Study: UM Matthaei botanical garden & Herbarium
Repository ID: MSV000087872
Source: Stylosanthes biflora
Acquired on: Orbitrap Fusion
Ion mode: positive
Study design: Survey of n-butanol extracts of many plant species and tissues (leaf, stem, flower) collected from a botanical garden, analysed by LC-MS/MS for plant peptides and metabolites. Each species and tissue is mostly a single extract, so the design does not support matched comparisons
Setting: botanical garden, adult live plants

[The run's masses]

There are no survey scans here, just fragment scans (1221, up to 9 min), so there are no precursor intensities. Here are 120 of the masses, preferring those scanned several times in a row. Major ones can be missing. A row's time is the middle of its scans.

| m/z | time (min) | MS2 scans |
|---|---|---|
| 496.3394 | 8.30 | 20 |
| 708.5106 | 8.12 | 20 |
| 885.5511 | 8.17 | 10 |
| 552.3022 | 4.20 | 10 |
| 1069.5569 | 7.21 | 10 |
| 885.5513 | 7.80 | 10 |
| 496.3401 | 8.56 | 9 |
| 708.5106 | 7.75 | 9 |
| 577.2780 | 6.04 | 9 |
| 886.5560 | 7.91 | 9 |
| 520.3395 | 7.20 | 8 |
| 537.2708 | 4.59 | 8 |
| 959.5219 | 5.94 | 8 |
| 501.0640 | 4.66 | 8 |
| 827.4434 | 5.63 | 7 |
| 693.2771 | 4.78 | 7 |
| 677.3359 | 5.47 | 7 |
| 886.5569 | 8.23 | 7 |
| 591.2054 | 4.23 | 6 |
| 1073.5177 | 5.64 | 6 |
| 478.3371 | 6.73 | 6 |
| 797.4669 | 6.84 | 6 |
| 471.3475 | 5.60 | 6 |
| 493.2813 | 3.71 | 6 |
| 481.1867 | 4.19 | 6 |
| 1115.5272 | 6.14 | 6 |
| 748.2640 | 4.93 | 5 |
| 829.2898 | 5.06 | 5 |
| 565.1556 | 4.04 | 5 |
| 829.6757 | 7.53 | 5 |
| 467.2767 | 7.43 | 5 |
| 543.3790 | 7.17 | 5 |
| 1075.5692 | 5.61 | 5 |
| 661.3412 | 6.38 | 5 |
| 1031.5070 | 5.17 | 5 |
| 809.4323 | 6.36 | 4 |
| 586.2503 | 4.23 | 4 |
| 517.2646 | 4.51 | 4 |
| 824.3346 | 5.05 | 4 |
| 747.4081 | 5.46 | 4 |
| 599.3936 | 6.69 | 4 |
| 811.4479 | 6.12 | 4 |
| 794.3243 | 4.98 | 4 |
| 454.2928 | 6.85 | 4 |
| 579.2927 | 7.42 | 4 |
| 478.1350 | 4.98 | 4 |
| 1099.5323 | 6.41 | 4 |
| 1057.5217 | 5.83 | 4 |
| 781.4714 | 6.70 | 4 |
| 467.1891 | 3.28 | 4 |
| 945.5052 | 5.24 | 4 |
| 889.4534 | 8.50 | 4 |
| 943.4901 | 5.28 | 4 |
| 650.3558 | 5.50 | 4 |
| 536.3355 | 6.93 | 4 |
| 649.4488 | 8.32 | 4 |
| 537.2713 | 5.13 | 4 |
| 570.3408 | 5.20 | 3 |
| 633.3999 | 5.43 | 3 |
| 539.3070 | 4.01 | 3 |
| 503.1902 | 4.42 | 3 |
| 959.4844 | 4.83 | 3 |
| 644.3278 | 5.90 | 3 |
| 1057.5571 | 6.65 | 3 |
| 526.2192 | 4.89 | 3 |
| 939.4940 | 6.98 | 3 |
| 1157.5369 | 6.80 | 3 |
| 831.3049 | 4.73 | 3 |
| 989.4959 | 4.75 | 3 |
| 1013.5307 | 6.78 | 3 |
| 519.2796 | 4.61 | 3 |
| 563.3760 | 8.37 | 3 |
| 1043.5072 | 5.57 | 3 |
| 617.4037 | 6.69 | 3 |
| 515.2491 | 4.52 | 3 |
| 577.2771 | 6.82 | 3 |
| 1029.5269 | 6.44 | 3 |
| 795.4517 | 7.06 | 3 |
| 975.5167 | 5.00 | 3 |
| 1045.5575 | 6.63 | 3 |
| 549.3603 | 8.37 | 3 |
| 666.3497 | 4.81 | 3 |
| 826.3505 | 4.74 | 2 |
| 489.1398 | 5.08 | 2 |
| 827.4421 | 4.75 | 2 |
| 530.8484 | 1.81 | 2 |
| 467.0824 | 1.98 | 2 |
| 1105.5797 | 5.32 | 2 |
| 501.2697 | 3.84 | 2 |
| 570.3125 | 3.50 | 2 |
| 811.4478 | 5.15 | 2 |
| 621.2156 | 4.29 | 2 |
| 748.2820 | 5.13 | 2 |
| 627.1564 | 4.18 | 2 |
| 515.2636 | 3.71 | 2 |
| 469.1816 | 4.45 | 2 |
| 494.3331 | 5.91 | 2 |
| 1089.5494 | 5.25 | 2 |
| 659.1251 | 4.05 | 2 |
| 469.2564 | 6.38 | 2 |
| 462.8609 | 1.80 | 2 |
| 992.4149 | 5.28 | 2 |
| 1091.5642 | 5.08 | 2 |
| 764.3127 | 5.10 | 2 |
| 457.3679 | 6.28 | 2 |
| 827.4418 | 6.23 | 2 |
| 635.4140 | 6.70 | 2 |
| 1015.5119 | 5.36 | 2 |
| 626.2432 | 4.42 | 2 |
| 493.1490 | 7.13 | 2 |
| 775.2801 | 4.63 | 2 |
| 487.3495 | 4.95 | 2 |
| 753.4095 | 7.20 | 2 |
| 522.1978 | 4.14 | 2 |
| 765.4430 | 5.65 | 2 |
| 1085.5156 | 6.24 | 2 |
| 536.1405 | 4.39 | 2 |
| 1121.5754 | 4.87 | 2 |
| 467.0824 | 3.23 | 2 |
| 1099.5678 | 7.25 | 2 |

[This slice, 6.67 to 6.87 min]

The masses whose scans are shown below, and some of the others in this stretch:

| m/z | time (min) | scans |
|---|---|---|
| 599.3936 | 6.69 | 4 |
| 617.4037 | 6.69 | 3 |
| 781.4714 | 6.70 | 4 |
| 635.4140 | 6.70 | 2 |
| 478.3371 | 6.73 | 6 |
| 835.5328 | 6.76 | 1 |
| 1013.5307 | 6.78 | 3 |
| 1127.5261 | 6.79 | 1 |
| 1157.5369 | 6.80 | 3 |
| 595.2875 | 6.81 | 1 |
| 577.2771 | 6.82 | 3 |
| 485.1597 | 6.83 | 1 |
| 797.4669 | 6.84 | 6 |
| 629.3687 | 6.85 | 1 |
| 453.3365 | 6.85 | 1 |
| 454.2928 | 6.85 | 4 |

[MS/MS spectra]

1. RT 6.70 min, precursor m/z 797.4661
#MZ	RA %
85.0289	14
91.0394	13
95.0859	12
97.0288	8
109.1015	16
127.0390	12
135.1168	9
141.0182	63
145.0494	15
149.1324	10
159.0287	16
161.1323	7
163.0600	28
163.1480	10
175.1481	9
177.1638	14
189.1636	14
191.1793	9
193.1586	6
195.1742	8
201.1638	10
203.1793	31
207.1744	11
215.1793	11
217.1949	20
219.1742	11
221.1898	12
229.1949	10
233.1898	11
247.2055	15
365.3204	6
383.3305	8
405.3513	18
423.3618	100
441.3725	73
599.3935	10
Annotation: [M+H]+ of C42H68O14; a weak lead is Soyasaponin III, CC1(C)CC(O)C2(C)CCC3(C)C(=CCC4C5(C)CCC(OC6OC(C(=O)O)C(O)C(O)C6OC6OC(CO)C(O)C(O)C6O)C(C)(CO)C5CCC43C)C2C1 or something close to it.
Peak formulas, by exact mass: 85.0289 = C4H5O2+ | 91.0394 = C3H7O3+ | 95.0859 = C7H11+ | 97.0288 = C5H5O2+ | 109.1015 = C8H13+ | 127.0390 = C6H7O3+ | 135.1168 = C10H15+ | 141.0182 = C6H5O4+ | 145.0494 = C6H9O4+ | 149.1324 = C11H17+ | 159.0287 = C6H7O5+ | 161.1323 = C12H17+ | 163.0600 = C6H11O5+ | 163.1480 = C12H19+ | 175.1481 = C13H19+ | 177.1638 = C13H21+ | 189.1636 = C14H21+ | 191.1793 = C14H23+ | 193.1586 = C13H21O+ | 195.1742 = C13H23O+ | 201.1638 = C15H21+ | 203.1793 = C15H23+ | 207.1744 = C14H23O+ | 215.1793 = C16H23+ | 217.1949 = C16H25+ | 219.1742 = C15H23O+ | 221.1898 = C15H25O+ | 229.1949 = C17H25+ | 233.1898 = C16H25O+ | 247.2055 = C17H27O+ | 365.3204 = C27H41+ | 383.3305 = C27H43O+ | 405.3513 = C30H45+ | 423.3618 = C30H47O+ | 441.3725 = C30H49O2+ | 599.3935 = C36H55O7+

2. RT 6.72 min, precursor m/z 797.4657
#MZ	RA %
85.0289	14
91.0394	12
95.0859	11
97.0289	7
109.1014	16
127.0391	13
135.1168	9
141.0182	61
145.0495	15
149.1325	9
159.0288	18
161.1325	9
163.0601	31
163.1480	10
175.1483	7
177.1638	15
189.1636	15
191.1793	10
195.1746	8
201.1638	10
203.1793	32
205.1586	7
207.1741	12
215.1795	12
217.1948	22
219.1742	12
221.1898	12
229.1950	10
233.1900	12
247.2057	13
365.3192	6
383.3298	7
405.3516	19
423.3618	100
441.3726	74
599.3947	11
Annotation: [M+H]+ of C42H68O14; a weak lead is Soyasaponin III, CC1(C)CC(O)C2(C)CCC3(C)C(=CCC4C5(C)CCC(OC6OC(C(=O)O)C(O)C(O)C6OC6OC(CO)C(O)C(O)C6O)C(C)(CO)C5CCC43C)C2C1 or something close to it.
Peak formulas, by exact mass: 85.0289 = C4H5O2+ | 91.0394 = C3H7O3+ | 95.0859 = C7H11+ | 97.0289 = C5H5O2+ | 109.1014 = C8H13+ | 127.0391 = C6H7O3+ | 135.1168 = C10H15+ | 141.0182 = C6H5O4+ | 145.0495 = C6H9O4+ | 149.1325 = C11H17+ | 159.0288 = C6H7O5+ | 161.1325 = C12H17+ | 163.0601 = C6H11O5+ | 163.1480 = C12H19+ | 175.1483 = C13H19+ | 177.1638 = C13H21+ | 189.1636 = C14H21+ | 191.1793 = C14H23+ | 195.1746 = C13H23O+ | 201.1638 = C15H21+ | 203.1793 = C15H23+ | 205.1586 = C14H21O+ | 207.1741 = C14H23O+ | 215.1795 = C16H23+ | 217.1948 = C16H25+ | 219.1742 = C15H23O+ | 221.1898 = C15H25O+ | 229.1950 = C17H25+ | 233.1900 = C16H25O+ | 247.2057 = C17H27O+ | 365.3192 = C27H41+ | 383.3298 = C27H43O+ | 405.3516 = C30H45+ | 423.3618 = C30H47O+ | 441.3726 = C30H49O2+ | 599.3947 = C36H55O7+
Structure candidates for C42H68O14 [M+H]+, most likely first: Soyasaponin III, CC1(C)CC(O)C2(C)CCC3(C)C(=CCC4C5(C)CCC(OC6OC(C(=O)O)C(O)C(O)C6OC6OC(CO)C(O)C(O)C6O)C(C)(CO)C5CCC43C)C2C1: 29% | something else: 71%

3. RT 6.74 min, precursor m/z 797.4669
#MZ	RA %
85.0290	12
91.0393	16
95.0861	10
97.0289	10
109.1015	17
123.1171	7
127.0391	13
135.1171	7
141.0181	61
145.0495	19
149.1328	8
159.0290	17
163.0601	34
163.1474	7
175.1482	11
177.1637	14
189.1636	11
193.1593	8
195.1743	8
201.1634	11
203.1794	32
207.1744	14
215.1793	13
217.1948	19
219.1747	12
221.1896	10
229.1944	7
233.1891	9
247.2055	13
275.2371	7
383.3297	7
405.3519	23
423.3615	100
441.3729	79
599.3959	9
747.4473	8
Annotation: [M+H]+ of C42H68O14; a weak lead is Soyasaponin III, CC1(C)CC(O)C2(C)CCC3(C)C(=CCC4C5(C)CCC(OC6OC(C(=O)O)C(O)C(O)C6OC6OC(CO)C(O)C(O)C6O)C(C)(CO)C5CCC43C)C2C1 or something close to it.
Peak formulas, by exact mass: 85.0290 = C4H5O2+ | 91.0393 = C3H7O3+ | 95.0861 = C7H11+ | 97.0289 = C5H5O2+ | 109.1015 = C8H13+ | 123.1171 = C9H15+ | 127.0391 = C6H7O3+ | 135.1171 = C10H15+ | 141.0181 = C6H5O4+ | 145.0495 = C6H9O4+ | 149.1328 = C11H17+ | 159.0290 = C6H7O5+ | 163.0601 = C6H11O5+ | 163.1474 = C12H19+ | 175.1482 = C13H19+ | 177.1637 = C13H21+ | 189.1636 = C14H21+ | 193.1593 = C13H21O+ | 195.1743 = C13H23O+ | 201.1634 = C15H21+ | 203.1794 = C15H23+ | 207.1744 = C14H23O+ | 215.1793 = C16H23+ | 217.1948 = C16H25+ | 219.1747 = C15H23O+ | 221.1896 = C15H25O+ | 229.1944 = C17H25+ | 233.1891 = C16H25O+ | 247.2055 = C17H27O+ | 275.2371 = C19H31O+ | 383.3297 = C27H43O+ | 405.3519 = C30H45+ | 423.3615 = C30H47O+ | 441.3729 = C30H49O2+ | 599.3959 = C36H55O7+
Structure candidates for C42H68O14 [M+H]+, most likely first: Soyasaponin III, CC1(C)CC(O)C2(C)CCC3(C)C(=CCC4C5(C)CCC(OC6OC(C(=O)O)C(O)C(O)C6OC6OC(CO)C(O)C(O)C6O)C(C)(CO)C5CCC43C)C2C1: 29% | something else: 71%

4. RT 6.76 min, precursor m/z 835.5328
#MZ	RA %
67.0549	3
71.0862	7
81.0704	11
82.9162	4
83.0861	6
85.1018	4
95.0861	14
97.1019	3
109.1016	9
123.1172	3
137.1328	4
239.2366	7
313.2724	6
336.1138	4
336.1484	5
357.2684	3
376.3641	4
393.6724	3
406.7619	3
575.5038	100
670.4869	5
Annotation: Ion C43H80O13P+, likely [M+H]+ of C43H79O13P; structure open.
Peak formulas, by exact mass: 71.0862 = C5H11+ | 81.0704 = C6H9+ | 83.0861 = C6H11+ | 95.0861 = C7H11+ | 109.1016 = C8H13+ | 137.1328 = C10H17+ | 239.2366 = C16H31O+ | 313.2724 = C19H37O3+ | 575.5038 = C37H67O4+

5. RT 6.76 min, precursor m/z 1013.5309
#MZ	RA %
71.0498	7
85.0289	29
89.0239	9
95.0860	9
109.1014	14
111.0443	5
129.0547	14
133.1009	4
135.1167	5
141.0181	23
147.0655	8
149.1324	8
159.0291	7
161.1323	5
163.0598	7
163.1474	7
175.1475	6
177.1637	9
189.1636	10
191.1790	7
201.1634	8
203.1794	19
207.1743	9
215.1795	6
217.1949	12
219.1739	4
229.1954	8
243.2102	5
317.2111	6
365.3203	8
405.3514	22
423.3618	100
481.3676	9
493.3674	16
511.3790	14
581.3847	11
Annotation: Composition C51H81O20+; not identified further.
Peak formulas, by exact mass: 71.0498 = C4H7O+ | 85.0289 = C4H5O2+ | 89.0239 = C3H5O3+ | 95.0860 = C7H11+ | 109.1014 = C8H13+ | 111.0443 = C6H7O2+ | 129.0547 = C6H9O3+ | 133.1009 = C10H13+ | 135.1167 = C10H15+ | 141.0181 = C6H5O4+ | 147.0655 = C6H11O4+ | 149.1324 = C11H17+ | 159.0291 = C6H7O5+ | 161.1323 = C12H17+ | 163.0598 = C6H11O5+ | 163.1474 = C12H19+ | 175.1475 = C13H19+ | 177.1637 = C13H21+ | 189.1636 = C14H21+ | 191.1790 = C14H23+ | 201.1634 = C15H21+ | 203.1794 = C15H23+ | 207.1743 = C14H23O+ | 215.1795 = C16H23+ | 217.1949 = C16H25+ | 219.1739 = C15H23O+ | 229.1954 = C17H25+ | 243.2102 = C18H27+ | 317.2111 = C20H29O3+ | 365.3203 = C27H41+ | 405.3514 = C30H45+ | 423.3618 = C30H47O+ | 481.3676 = C32H49O3+ | 493.3674 = C33H49O3+ | 511.3790 = C33H51O4+ | 581.3847 = C36H53O6+
Structure candidates for C51H80O20 [M+H]+, most likely first: CC1OC(OC2C(OC3C(OC4CCC5(C)C(CCC6(C)C5CC=C5C7CC(C)(C)CC(OC=CC(=O)O)C7(C)CCC56C)C4(C)CO)OC(C(=O)O)C(O)C3O)OC(CO)C(O)C2O)C(O)C(O)C1O: 20% | something else: 80%

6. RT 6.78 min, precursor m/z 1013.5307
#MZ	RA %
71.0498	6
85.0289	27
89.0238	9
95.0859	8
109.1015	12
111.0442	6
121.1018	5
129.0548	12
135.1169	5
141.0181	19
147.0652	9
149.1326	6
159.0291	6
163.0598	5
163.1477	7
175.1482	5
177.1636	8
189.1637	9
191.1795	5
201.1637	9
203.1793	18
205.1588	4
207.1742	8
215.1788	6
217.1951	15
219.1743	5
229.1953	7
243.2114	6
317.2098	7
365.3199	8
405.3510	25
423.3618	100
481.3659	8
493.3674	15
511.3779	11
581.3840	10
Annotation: Composition C51H81O20+; not identified further.
Peak formulas, by exact mass: 71.0498 = C4H7O+ | 85.0289 = C4H5O2+ | 89.0238 = C3H5O3+ | 95.0859 = C7H11+ | 109.1015 = C8H13+ | 111.0442 = C6H7O2+ | 121.1018 = C9H13+ | 129.0548 = C6H9O3+ | 135.1169 = C10H15+ | 141.0181 = C6H5O4+ | 147.0652 = C6H11O4+ | 149.1326 = C11H17+ | 159.0291 = C6H7O5+ | 163.0598 = C6H11O5+ | 163.1477 = C12H19+ | 175.1482 = C13H19+ | 177.1636 = C13H21+ | 189.1637 = C14H21+ | 191.1795 = C14H23+ | 201.1637 = C15H21+ | 203.1793 = C15H23+ | 205.1588 = C14H21O+ | 207.1742 = C14H23O+ | 215.1788 = C16H23+ | 217.1951 = C16H25+ | 219.1743 = C15H23O+ | 229.1953 = C17H25+ | 243.2114 = C18H27+ | 317.2098 = C20H29O3+ | 365.3199 = C27H41+ | 405.3510 = C30H45+ | 423.3618 = C30H47O+ | 481.3659 = C32H49O3+ | 493.3674 = C33H49O3+ | 511.3779 = C33H51O4+ | 581.3840 = C36H53O6+
Structure candidates for C51H80O20 [M+H]+, most likely first: CC1OC(OC2C(OC3C(OC4CCC5(C)C(CCC6(C)C5CC=C5C7CC(C)(C)CC(OC=CC(=O)O)C7(C)CCC56C)C4(C)CO)OC(C(=O)O)C(O)C3O)OC(CO)C(O)C2O)C(O)C(O)C1O: 20% | something else: 80%

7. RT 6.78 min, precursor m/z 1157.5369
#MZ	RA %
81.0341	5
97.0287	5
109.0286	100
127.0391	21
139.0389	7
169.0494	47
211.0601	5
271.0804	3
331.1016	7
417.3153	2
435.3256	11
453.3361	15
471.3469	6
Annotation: Small ions: 127.0391 C6H7O3+, 109.0286 C6H5O2+.

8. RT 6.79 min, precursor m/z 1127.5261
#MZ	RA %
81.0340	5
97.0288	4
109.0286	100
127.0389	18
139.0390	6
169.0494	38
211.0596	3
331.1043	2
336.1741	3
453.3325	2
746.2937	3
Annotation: Small ions: 109.0286 C6H5O2+, 81.0340 C5H5O+.

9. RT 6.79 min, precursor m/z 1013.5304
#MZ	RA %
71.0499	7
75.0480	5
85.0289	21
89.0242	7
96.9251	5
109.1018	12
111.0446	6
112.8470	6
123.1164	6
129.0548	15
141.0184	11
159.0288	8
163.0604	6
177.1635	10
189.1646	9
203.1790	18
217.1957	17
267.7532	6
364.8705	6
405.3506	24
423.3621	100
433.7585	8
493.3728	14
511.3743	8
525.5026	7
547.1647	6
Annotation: Composition C51H81O20+; not identified further.
Peak formulas, by exact mass: 71.0499 = C4H7O+ | 85.0289 = C4H5O2+ | 89.0242 = C3H5O3+ | 109.1018 = C8H13+ | 111.0446 = C6H7O2+ | 123.1164 = C9H15+ | 129.0548 = C6H9O3+ | 141.0184 = C6H5O4+ | 159.0288 = C6H7O5+ | 163.0604 = C6H11O5+ | 177.1635 = C13H21+ | 189.1646 = C14H21+ | 203.1790 = C15H23+ | 217.1957 = C16H25+ | 405.3506 = C30H45+ | 423.3621 = C30H47O+ | 493.3728 = C26H53O8+
Structure candidates for C51H80O20 [M+H]+, most likely first: CC1OC(OC2C(OC3C(OC4CCC5(C)C(CCC6(C)C5CC=C5C7CC(C)(C)CC(OC=CC(=O)O)C7(C)CCC56C)C4(C)CO)OC(C(=O)O)C(O)C3O)OC(CO)C(O)C2O)C(O)C(O)C1O: 19% | something else: 81%

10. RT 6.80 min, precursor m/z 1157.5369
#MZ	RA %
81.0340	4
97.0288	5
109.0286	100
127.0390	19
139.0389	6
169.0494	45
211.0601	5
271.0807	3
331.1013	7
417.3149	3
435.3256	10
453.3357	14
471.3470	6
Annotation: Small ions: 127.0390 C6H7O3+, 109.0286 C6H5O2+.

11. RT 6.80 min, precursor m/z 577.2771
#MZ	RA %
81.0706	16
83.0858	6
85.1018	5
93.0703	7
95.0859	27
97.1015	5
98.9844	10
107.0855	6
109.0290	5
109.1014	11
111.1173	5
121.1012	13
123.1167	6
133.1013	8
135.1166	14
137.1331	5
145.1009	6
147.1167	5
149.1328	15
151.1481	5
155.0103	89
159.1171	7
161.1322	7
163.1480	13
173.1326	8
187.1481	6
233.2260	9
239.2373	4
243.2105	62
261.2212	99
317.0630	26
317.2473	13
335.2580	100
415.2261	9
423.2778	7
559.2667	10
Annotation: Tentative composition C27H46O11P+.
Peak formulas, by exact mass: 81.0706 = C6H9+ | 83.0858 = C6H11+ | 85.1018 = C6H13+ | 93.0703 = C7H9+ | 95.0859 = C7H11+ | 97.1015 = C7H13+ | 98.9844 = H4O4P+ | 107.0855 = C8H11+ | 109.0290 = C6H5O2+ | 109.1014 = C8H13+ | 111.1173 = C8H15+ | 121.1012 = C9H13+ | 123.1167 = C9H15+ | 133.1013 = C10H13+ | 135.1166 = C10H15+ | 137.1331 = C10H17+ | 145.1009 = C11H13+ | 147.1167 = C11H15+ | 149.1328 = C11H17+ | 151.1481 = C11H19+ | 155.0103 = C3H8O5P+ | 159.1171 = C12H15+ | 161.1322 = C12H17+ | 163.1480 = C12H19+ | 173.1326 = C13H17+ | 187.1481 = C14H19+ | 233.2260 = C17H29+ | 239.2373 = C16H31O+ | 243.2105 = C18H27+ | 261.2212 = C18H29O+ | 317.0630 = C9H18O10P+ | 317.2473 = C21H33O2+ | 335.2580 = C21H35O3+ | 415.2261 = C21H36O6P+ | 559.2667 = C27H44O10P+ (loss of H2O)

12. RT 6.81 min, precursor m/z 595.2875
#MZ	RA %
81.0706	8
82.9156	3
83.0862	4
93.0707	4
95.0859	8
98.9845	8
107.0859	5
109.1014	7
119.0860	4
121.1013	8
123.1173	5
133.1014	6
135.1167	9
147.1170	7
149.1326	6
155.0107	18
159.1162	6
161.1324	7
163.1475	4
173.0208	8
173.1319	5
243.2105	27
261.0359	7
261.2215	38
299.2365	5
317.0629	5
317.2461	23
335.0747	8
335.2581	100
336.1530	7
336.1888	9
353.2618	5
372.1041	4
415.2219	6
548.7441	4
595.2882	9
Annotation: Likely the lipid LPI 18:3 (C27H47O12P, [M+H]+).
Peak formulas, by exact mass: 81.0706 = C6H9+ | 93.0707 = C7H9+ | 95.0859 = C7H11+ | 98.9845 = H4O4P+ | 107.0859 = C8H11+ | 109.1014 = C8H13+ | 119.0860 = C9H11+ | 121.1013 = C9H13+ | 123.1173 = C9H15+ | 133.1014 = C10H13+ | 135.1167 = C10H15+ | 147.1170 = C11H15+ | 149.1326 = C11H17+ | 155.0107 = C3H8O5P+ | 159.1162 = C12H15+ | 161.1324 = C12H17+ | 163.1475 = C12H19+ | 173.0208 = C3H10O6P+ | 173.1319 = C13H17+ | 243.2105 = C18H27+ | 261.0359 = C6H14O9P+ | 261.2215 = C18H29O+ | 299.2365 = C21H31O+ | 317.0629 = C9H18O10P+ | 335.0747 = C9H20O11P+ | 335.2581 = C21H35O3+ | 595.2882 = C27H48O12P+ (precursor)

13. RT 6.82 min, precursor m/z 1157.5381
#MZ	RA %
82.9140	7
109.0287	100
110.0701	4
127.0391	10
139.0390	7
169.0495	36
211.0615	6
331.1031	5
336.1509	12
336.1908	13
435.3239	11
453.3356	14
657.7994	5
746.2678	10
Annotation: Small ions: 127.0391 C6H7O3+, 109.0287 C6H5O2+.

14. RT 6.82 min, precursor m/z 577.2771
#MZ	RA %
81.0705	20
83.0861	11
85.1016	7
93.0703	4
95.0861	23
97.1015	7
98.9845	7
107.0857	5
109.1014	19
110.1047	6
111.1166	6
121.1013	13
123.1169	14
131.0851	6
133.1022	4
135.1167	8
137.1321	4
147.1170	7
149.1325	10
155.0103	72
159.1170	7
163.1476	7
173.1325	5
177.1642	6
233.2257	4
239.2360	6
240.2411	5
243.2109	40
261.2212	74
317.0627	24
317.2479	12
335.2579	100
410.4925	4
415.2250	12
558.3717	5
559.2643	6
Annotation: Elutes with scan 12, and the two masses fit one molecule, C27H47O12P, as [M+H]+ there and [M+H-H2O]+ here. The ion is then C27H46O11P+.
Peak formulas, by exact mass: 81.0705 = C6H9+ | 83.0861 = C6H11+ | 85.1016 = C6H13+ | 93.0703 = C7H9+ | 95.0861 = C7H11+ | 97.1015 = C7H13+ | 98.9845 = H4O4P+ | 107.0857 = C8H11+ | 109.1014 = C8H13+ | 111.1166 = C8H15+ | 121.1013 = C9H13+ | 123.1169 = C9H15+ | 131.0851 = C10H11+ | 133.1022 = C10H13+ | 135.1167 = C10H15+ | 137.1321 = C10H17+ | 147.1170 = C11H15+ | 149.1325 = C11H17+ | 155.0103 = C3H8O5P+ | 159.1170 = C12H15+ | 163.1476 = C12H19+ | 173.1325 = C13H17+ | 177.1642 = C13H21+ | 233.2257 = C17H29+ | 239.2360 = C16H31O+ | 243.2109 = C18H27+ | 261.2212 = C18H29O+ | 317.0627 = C9H18O10P+ | 317.2479 = C21H33O2+ | 335.2579 = C21H35O3+ | 415.2250 = C21H36O6P+ | 559.2643 = C27H44O10P+ (loss of H2O)

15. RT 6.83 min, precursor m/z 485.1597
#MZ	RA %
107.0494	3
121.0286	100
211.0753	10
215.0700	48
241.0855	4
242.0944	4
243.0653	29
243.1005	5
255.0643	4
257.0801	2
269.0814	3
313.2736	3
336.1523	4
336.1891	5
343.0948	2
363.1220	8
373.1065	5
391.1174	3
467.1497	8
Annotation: Tentative composition C29H25O7+.
Peak formulas, by exact mass: 121.0286 = C7H5O2+ | 211.0753 = C14H11O2+ | 215.0700 = C13H11O3+ | 241.0855 = C15H13O3+ | 243.0653 = C14H11O4+ | 363.1220 = C22H19O5+ | 373.1065 = C23H17O5+ | 467.1497 = C29H23O6+ (loss of H2O)
Structure candidates for C29H24O7 [M+H]+, most likely first: O=C(c1ccc(OCC(O)COc2ccc(C(=O)c3ccccc3)c(O)c2)cc1)c1ccccc1O: 14% | something else: 86%

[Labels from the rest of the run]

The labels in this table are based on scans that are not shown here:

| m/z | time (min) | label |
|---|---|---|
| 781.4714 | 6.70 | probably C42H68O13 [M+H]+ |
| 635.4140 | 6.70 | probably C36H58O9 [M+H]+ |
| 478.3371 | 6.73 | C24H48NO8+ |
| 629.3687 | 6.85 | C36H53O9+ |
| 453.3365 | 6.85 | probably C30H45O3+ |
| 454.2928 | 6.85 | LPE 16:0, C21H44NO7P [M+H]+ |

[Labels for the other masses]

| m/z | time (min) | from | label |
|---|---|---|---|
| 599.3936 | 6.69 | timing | probably [M+H-2H2O]+ of the molecule that gives 635.4140 (C36H58O9) |
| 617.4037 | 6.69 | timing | probably [M+H-H2O]+ of the molecule that gives 635.4140 (C36H58O9) |
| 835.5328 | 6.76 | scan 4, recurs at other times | probably C43H79O13P [M+H]+ (perhaps background, or a peak's tail) |
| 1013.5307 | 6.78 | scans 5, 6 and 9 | C51H81O20+ |
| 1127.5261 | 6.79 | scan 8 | unknown |
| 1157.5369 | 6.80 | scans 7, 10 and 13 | unknown |
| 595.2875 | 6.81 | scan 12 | likely LPI 18:3, C27H47O12P [M+H]+ |
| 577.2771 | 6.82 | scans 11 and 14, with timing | probably [M+H-H2O]+ of the molecule that gives 595.2875 (likely LPI 18:3) |
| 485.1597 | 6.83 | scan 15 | tentatively C29H25O7+ |
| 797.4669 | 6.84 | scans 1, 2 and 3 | tentatively Soyasaponin III or an isomer, C42H68O14 [M+H]+ |

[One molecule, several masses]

- At 6.70 min, 3 masses probably come from one molecule, C36H58O9: 635.4140 [M+H]+, 617.4037 [M+H-H2O]+ and 599.3936 [M+H-2H2O]+.
- At 6.81 min, 2 masses probably come from one molecule, likely LPI 18:3 (C27H47O12P): 595.2875 [M+H]+ and 577.2771 [M+H-H2O]+.